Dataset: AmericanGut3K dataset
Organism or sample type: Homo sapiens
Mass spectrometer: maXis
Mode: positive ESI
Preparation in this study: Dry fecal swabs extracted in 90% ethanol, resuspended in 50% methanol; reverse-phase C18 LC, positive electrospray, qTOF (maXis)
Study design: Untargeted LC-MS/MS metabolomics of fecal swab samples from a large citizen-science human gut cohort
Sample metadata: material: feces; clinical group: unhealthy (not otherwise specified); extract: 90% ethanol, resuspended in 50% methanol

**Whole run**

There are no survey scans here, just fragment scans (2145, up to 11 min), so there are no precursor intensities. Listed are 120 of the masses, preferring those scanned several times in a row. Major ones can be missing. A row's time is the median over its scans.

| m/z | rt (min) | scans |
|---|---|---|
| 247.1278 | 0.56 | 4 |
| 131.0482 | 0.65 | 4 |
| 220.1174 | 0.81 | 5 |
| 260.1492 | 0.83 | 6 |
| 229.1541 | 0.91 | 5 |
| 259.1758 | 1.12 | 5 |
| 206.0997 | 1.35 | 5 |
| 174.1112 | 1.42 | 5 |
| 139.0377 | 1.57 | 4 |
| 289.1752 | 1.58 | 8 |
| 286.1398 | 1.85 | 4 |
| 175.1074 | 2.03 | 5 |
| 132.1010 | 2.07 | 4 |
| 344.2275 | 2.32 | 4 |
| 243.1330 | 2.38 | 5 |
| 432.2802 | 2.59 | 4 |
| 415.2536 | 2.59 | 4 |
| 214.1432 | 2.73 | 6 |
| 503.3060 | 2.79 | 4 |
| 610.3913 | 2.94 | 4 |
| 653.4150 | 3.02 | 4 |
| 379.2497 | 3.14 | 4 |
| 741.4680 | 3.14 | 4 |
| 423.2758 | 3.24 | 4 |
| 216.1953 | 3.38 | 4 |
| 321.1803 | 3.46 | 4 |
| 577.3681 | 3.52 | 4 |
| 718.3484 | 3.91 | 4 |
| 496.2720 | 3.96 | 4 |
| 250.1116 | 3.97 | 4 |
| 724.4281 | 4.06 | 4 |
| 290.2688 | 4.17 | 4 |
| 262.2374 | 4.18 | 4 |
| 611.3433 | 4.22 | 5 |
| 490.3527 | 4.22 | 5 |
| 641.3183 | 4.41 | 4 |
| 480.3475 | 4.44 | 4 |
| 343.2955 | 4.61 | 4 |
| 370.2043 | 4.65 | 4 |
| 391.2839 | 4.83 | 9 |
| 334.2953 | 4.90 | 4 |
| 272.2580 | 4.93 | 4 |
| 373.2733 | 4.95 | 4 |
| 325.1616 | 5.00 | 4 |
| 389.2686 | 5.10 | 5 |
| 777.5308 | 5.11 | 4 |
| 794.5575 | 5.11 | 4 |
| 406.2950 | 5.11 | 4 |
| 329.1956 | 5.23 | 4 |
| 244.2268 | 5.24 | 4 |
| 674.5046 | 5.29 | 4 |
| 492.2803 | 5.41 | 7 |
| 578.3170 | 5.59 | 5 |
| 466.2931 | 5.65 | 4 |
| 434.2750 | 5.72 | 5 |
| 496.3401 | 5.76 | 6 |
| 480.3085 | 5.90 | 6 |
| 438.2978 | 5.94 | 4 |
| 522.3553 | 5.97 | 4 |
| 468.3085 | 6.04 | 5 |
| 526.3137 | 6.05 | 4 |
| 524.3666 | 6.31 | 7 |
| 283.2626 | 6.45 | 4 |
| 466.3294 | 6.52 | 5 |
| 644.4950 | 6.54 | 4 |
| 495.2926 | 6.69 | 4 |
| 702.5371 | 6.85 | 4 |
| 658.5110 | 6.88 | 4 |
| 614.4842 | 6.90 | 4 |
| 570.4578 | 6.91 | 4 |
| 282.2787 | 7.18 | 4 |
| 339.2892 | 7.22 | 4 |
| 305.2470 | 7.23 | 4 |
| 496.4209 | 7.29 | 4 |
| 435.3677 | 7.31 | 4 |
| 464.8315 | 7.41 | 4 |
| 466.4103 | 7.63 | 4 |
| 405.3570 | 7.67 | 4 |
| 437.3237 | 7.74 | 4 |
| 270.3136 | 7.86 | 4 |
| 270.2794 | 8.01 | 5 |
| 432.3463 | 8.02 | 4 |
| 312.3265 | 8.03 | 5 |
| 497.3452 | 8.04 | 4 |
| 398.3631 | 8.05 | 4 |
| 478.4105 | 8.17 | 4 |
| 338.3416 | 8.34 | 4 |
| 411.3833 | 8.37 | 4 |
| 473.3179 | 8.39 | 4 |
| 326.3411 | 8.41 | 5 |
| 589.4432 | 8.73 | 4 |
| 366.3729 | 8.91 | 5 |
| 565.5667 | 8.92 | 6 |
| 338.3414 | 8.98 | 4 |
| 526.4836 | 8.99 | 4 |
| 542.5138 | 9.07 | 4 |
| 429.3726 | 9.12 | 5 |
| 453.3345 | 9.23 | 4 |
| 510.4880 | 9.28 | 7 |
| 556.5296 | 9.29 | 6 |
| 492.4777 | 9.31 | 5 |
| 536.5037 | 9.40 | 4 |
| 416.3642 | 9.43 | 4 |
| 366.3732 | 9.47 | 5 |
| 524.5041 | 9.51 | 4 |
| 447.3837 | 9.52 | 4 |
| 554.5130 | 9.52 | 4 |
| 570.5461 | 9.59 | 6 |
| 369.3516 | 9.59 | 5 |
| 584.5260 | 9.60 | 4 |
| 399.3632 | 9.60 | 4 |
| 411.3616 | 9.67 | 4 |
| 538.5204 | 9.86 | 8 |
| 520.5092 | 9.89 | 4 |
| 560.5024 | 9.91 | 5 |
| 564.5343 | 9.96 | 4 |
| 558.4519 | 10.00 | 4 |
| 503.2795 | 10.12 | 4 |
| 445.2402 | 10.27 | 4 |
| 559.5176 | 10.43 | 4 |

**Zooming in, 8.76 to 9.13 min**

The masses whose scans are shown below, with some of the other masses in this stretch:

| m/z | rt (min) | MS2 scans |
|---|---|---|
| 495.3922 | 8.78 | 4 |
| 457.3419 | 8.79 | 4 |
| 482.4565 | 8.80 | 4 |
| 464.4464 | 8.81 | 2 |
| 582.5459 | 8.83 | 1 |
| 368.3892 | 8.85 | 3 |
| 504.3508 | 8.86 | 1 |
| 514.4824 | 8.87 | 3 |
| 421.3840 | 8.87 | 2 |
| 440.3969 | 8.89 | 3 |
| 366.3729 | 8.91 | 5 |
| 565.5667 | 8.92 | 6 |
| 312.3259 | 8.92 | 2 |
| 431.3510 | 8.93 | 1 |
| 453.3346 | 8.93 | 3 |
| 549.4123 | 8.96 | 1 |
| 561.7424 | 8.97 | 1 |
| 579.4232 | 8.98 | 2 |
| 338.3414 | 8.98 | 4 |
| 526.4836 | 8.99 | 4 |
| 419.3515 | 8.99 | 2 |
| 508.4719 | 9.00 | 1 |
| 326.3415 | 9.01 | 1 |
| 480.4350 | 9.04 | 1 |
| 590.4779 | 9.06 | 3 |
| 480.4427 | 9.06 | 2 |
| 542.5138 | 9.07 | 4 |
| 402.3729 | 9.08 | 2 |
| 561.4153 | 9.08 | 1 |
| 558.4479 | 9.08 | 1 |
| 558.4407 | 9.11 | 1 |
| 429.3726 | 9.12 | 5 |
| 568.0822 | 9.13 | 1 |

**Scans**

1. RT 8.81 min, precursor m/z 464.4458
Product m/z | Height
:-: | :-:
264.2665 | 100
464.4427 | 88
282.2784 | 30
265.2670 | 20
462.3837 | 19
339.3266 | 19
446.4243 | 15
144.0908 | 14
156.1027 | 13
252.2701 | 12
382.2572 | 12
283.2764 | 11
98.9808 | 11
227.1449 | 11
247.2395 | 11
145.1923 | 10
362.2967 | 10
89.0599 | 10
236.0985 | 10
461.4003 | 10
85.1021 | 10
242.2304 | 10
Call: Ion formula probably C30H58NO2+.

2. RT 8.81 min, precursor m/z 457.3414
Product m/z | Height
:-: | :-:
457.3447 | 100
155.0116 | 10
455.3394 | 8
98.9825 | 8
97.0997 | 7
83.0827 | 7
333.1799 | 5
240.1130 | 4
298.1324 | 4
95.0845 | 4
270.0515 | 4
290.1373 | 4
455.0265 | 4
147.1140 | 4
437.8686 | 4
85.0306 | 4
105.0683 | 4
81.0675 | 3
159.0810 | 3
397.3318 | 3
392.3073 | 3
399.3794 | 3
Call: Fragments with one fitting formula: 97.0997 C7H13+, 95.0845 C7H11+. Formula: undetermined. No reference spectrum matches.

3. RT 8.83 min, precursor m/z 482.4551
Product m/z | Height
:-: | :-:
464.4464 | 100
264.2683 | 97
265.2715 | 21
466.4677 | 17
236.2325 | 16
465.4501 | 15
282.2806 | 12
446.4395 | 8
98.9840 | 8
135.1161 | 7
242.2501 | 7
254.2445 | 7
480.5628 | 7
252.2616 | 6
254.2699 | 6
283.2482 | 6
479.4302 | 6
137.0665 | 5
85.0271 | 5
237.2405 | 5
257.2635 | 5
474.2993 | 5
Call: Tentatively the lipid Cer 30:1;O2 (C30H59NO3, [M+H]+). Confidence 0.59.
Peaks: 464.4464: C30H58NO2+ (H2O lost) | 264.2683: C18H34N+ | 254.2445: C16H32NO+ | 135.1161: C10H15+ | 85.0271: C4H5O2+

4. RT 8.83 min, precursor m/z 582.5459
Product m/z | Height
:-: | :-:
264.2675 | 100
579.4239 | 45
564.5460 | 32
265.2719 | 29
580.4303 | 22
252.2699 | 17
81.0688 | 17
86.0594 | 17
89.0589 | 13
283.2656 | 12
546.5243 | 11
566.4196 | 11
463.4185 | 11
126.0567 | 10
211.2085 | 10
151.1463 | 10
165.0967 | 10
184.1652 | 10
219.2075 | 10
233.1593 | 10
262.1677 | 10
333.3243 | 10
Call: Likely the lipid Cer 36:1;O3 (C36H71NO4, [M+H]+).

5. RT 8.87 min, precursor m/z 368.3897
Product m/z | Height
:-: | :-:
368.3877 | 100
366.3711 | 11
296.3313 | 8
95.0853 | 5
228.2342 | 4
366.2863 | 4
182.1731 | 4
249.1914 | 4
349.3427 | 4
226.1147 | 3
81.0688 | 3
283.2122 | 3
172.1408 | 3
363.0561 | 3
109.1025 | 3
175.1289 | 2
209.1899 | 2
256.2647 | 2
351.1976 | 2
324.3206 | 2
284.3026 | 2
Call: Ion formula probably C24H50NO+.

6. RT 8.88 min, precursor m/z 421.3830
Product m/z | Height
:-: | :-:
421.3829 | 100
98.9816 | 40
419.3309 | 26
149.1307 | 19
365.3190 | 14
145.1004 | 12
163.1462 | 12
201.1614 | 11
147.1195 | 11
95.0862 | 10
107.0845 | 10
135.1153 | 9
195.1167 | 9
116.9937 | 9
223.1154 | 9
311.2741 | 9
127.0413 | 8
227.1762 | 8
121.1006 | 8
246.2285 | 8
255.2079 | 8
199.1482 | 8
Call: Ion formula probably C31H49+. This scan alone may not settle the call.

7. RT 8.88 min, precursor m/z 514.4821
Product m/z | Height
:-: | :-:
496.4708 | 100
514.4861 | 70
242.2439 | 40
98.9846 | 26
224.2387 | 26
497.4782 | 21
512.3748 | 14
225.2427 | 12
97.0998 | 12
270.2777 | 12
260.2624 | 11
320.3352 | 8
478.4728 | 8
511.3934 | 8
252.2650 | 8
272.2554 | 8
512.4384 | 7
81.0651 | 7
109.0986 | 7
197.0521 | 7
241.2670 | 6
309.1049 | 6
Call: Neutral losses: H2O to 496.4708. Fragments with one fitting formula: 97.0998 C7H13+. Formula: undetermined. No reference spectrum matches.

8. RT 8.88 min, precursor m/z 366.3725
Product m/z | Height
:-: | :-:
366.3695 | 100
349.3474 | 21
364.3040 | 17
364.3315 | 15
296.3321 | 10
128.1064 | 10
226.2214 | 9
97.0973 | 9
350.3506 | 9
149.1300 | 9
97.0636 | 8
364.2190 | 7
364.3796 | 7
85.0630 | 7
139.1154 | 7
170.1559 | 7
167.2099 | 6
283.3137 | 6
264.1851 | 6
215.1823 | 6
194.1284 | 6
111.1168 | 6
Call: Ion formula probably C24H48NO+.

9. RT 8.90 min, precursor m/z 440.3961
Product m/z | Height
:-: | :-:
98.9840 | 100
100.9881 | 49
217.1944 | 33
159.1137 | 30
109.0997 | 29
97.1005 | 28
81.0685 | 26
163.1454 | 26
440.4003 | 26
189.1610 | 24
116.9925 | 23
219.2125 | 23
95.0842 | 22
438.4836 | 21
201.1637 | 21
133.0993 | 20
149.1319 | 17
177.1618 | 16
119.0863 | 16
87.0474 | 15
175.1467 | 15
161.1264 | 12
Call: Fragments with one fitting formula: 149.1319 C11H17+, 97.1005 C7H13+. Formula: undetermined. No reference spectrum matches.

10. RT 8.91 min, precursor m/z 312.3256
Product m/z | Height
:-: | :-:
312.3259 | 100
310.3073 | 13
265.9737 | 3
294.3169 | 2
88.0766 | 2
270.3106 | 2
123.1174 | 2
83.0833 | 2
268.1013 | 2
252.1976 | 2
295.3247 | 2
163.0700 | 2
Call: Ion formula probably C20H42NO+. This scan alone may not settle the call.

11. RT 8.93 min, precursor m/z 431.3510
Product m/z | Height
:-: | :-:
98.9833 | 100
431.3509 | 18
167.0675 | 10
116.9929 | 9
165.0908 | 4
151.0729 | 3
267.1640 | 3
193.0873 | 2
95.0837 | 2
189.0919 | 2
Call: Ion formula probably C28H47O3+. This scan alone may not settle the call. Much of the strong signal is not assigned to this ion.

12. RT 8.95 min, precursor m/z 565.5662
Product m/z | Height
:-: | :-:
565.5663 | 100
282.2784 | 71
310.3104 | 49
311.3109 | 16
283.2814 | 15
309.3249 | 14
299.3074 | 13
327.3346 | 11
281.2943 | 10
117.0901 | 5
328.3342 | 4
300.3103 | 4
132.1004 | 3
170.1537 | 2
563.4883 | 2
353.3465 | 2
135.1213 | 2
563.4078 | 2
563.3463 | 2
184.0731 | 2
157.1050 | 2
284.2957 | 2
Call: Likely N-[2-(hexadecanoylamino)ethyl]octadecanamide, CCCCCCCCCCCCCCCCCC(=O)NCCNC(=O)CCCCCCCCCCCCCCC or a close isomer (C36H72N2O2, [M+H]+). Confidence 0.72.
Peaks: 565.5663: C36H73N2O2+ (precursor) | 327.3346: C20H43N2O+ | 310.3104: C20H40NO+ | 309.3249: C20H41N2+ | 282.2784: C18H36NO+ | 281.2943: C18H37N2+ | 132.1004: C6H14NO2+ | 117.0901: C6H13O2+

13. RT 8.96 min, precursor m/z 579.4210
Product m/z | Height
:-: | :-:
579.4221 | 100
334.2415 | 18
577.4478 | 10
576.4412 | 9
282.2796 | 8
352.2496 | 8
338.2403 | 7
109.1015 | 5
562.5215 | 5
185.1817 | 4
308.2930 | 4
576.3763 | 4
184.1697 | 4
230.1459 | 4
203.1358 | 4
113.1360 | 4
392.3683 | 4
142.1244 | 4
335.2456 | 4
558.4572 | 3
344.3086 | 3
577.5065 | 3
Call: Fragments with one fitting formula: 109.1015 C8H13+. Formula: undetermined. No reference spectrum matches.

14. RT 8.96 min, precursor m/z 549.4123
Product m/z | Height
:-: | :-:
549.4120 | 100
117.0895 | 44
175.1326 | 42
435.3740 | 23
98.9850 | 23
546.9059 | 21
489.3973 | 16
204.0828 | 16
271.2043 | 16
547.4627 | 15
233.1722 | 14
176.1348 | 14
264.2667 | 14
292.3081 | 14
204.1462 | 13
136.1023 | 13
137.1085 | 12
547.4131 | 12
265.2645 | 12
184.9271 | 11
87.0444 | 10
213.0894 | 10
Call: Ion formula probably C33H57O6+. This scan alone may not settle the call.

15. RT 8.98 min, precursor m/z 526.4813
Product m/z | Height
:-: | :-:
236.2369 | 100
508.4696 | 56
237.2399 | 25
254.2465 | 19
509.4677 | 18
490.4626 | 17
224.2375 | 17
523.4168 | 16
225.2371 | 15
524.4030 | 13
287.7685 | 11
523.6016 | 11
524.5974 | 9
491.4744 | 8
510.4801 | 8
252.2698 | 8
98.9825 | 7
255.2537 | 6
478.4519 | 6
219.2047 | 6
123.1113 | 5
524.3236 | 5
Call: Ion formula C32H64NO4+; adduct and structure open. This scan alone may not settle the call. Confidence 0.97.
Peaks: 508.4696: C32H62NO3+ (H2O lost) | 254.2465: C16H32NO+ | 236.2369: C16H30N+ | 224.2375: C15H30N+

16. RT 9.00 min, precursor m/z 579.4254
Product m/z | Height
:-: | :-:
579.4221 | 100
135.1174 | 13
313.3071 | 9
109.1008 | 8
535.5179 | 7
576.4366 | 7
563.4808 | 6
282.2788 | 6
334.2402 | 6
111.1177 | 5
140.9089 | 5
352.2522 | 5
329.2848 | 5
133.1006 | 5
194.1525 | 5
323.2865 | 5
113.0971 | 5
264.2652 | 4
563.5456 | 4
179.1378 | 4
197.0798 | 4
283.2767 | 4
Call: Fragments with one fitting formula: 133.1006 C10H13+, 109.1008 C8H13+. Formula: undetermined. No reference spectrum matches.

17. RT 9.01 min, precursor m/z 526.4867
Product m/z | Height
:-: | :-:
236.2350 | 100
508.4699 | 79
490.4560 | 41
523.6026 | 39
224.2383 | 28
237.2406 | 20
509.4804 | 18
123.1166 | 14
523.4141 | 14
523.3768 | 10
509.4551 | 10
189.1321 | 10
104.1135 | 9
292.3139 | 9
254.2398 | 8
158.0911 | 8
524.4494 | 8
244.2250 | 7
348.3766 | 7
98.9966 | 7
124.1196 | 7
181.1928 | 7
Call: Ion formula C32H64NO4+; adduct and structure open. This scan alone may not settle the call. Confidence 0.97.
Peaks: 509.4551: C32H61O4+ (NH3 lost) | 508.4699: C32H62NO3+ (H2O lost) | 490.4560: C32H60NO2+ (2 H2O lost) | 244.2250: C14H30NO2+ | 236.2350: C16H30N+ | 181.1928: C13H25+ | 123.1166: C9H15+

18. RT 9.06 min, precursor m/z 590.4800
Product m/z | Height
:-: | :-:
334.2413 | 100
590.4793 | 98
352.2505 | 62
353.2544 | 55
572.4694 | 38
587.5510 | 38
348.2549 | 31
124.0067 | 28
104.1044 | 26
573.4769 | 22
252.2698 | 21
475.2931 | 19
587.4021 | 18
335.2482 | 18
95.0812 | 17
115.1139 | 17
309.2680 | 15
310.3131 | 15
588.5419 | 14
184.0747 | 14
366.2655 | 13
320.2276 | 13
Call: Ion C33H68NO5S+, likely [M+H]+ of C33H67NO5S; structure open. This scan alone may not settle the call. Confidence 0.72.
Possible structures for C33H67NO5S [M+H]+ (probability): 2-(hexadecanoylamino)-3-hydroxyheptadecane-1-sulfonic acid, CCCCCCCCCCCCCCCC(=O)NC(CS(=O)(=O)O)C(O)CCCCCCCCCCCCCC: 0.13 | other: 0.87
Peaks: 590.4793: C33H68NO5S+ (precursor) | 572.4694: C33H66NO4S+ (H2O lost) | 366.2655: C18H40NO4S+ | 352.2505: C17H38NO4S+ | 348.2549: C18H38NO3S+ | 334.2413: C17H36NO3S+ | 124.0067: C2H6NO3S+

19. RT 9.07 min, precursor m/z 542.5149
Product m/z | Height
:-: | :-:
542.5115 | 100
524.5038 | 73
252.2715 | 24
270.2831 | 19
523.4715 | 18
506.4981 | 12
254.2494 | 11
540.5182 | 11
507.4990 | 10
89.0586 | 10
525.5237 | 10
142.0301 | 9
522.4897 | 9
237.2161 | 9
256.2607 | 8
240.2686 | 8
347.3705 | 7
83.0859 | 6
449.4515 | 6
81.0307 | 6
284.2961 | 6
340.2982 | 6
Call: Ion C33H68NO4+, likely [M+H]+ of C33H67NO4; structure open.

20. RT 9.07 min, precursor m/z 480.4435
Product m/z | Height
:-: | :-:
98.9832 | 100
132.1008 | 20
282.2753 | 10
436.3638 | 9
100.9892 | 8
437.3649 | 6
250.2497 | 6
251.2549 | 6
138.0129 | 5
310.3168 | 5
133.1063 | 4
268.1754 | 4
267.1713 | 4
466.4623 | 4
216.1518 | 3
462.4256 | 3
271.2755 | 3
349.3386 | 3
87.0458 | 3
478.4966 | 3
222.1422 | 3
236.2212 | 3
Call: Ion formula probably C30H58NO3+. This scan alone may not settle the call. Much of the strong signal is not assigned to this ion.

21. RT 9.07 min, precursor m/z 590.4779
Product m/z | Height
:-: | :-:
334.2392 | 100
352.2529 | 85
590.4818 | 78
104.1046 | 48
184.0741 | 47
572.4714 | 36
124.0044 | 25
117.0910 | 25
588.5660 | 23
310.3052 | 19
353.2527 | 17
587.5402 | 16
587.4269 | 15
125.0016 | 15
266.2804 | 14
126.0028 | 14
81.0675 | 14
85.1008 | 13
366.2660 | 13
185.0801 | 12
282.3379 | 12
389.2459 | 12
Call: Fragments with one fitting formula: 117.0910 C6H13O2+, 85.1008 C6H13+. Formula: undetermined. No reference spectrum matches.

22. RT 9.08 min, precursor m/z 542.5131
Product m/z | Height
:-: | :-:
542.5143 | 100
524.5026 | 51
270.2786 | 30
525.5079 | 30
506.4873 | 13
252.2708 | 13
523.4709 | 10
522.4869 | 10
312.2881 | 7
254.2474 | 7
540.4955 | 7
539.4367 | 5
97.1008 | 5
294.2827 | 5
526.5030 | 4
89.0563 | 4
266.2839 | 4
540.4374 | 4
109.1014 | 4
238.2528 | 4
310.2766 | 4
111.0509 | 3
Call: Ion C33H68NO4+, likely [M+H]+ of C33H67NO4; structure open. Confidence 0.98. Likely class: Sphingolipids.
Peaks: 542.5143: C33H68NO4+ (precursor) | 524.5026: C33H66NO3+ (H2O lost) | 506.4873: C33H64NO2+ (2 H2O lost) | 312.2881: C19H38NO2+ | 270.2786: C17H36NO+ | 266.2839: C18H36N+ | 254.2474: C16H32NO+ | 238.2528: C16H32N+ | 109.1014: C8H13+ | 97.1008: C7H13+

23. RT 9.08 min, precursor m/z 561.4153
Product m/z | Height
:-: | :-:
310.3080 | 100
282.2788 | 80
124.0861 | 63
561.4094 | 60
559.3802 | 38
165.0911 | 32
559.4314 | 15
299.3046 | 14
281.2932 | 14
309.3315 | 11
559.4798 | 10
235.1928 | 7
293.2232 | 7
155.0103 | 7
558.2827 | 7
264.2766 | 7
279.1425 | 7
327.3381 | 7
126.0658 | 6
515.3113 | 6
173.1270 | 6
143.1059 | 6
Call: Fragments with one fitting formula: 165.0911 C10H13O2+. Formula: undetermined. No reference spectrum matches.

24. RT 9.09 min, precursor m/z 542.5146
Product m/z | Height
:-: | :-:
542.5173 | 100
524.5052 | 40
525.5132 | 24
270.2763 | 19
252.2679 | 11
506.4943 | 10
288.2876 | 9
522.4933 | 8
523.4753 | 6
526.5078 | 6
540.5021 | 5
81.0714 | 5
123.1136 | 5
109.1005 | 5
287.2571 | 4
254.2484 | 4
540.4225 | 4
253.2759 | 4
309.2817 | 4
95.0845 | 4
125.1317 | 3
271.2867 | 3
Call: Fragments with one fitting formula: 125.1317 C9H17+, 109.1005 C8H13+, 95.0845 C7H11+. Formula: undetermined. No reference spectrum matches.

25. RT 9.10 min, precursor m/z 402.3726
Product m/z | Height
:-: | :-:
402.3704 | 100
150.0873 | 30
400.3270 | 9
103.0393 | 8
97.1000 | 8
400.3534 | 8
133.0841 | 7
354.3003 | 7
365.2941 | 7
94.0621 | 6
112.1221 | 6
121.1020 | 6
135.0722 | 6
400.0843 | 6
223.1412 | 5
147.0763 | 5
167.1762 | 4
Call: Ion formula probably C27H48NO+. This scan alone may not settle the call.

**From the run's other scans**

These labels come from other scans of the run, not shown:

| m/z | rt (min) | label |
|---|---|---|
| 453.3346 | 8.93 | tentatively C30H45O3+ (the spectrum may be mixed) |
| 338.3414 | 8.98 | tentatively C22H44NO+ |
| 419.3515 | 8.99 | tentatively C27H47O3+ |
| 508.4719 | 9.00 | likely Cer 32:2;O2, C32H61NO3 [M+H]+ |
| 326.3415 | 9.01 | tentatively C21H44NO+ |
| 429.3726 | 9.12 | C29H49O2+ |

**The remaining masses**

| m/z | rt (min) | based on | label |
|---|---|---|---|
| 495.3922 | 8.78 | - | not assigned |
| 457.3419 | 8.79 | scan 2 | not assigned |
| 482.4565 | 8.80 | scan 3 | tentatively Cer 30:1;O2, C30H59NO3 [M+H]+ |
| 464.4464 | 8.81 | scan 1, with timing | probably [M+H-H2O]+ of the molecule that gives 482.4565 (tentatively Cer 30:1;O2) |
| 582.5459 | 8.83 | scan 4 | likely Cer 36:1;O3, C36H71NO4 [M+H]+ |
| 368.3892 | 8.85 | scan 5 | tentatively C24H50NO+ |
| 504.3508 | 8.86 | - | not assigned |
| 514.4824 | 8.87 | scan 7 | not assigned |
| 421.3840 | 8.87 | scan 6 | tentatively C31H49+ |
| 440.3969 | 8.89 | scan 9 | not assigned |
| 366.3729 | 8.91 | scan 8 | tentatively C24H48NO+ |
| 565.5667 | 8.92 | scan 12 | likely N-[2-(hexadecanoylamino)ethyl]octadecanamide or an isomer, C36H72N2O2 [M+H]+, usually a lab contaminant |
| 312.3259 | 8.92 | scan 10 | tentatively C20H42NO+ |
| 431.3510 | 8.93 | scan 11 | tentatively C28H47O3+ (the spectrum may be mixed) |
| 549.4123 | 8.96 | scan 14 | tentatively C33H57O6+ |
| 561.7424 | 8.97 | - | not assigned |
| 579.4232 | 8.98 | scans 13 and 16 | not assigned |
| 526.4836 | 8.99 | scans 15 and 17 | probably C32H64NO4+ |
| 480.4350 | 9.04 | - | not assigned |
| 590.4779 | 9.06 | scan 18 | probably C33H67NO5S [M+H]+ |
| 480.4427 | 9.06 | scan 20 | tentatively C30H58NO3+ (the spectrum may be mixed) |
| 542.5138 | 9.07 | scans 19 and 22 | probably C33H67NO4 [M+H]+ |
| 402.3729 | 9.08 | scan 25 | tentatively C27H48NO+ |
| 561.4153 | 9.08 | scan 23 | not assigned |
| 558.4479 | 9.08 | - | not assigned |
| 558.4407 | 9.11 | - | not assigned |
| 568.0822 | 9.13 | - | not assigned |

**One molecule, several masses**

- At 8.80 min, 2 masses probably come from one molecule, tentatively Cer 30:1;O2 (C30H59NO3): 482.4565 [M+H]+ and 464.4464 [M+H-H2O]+.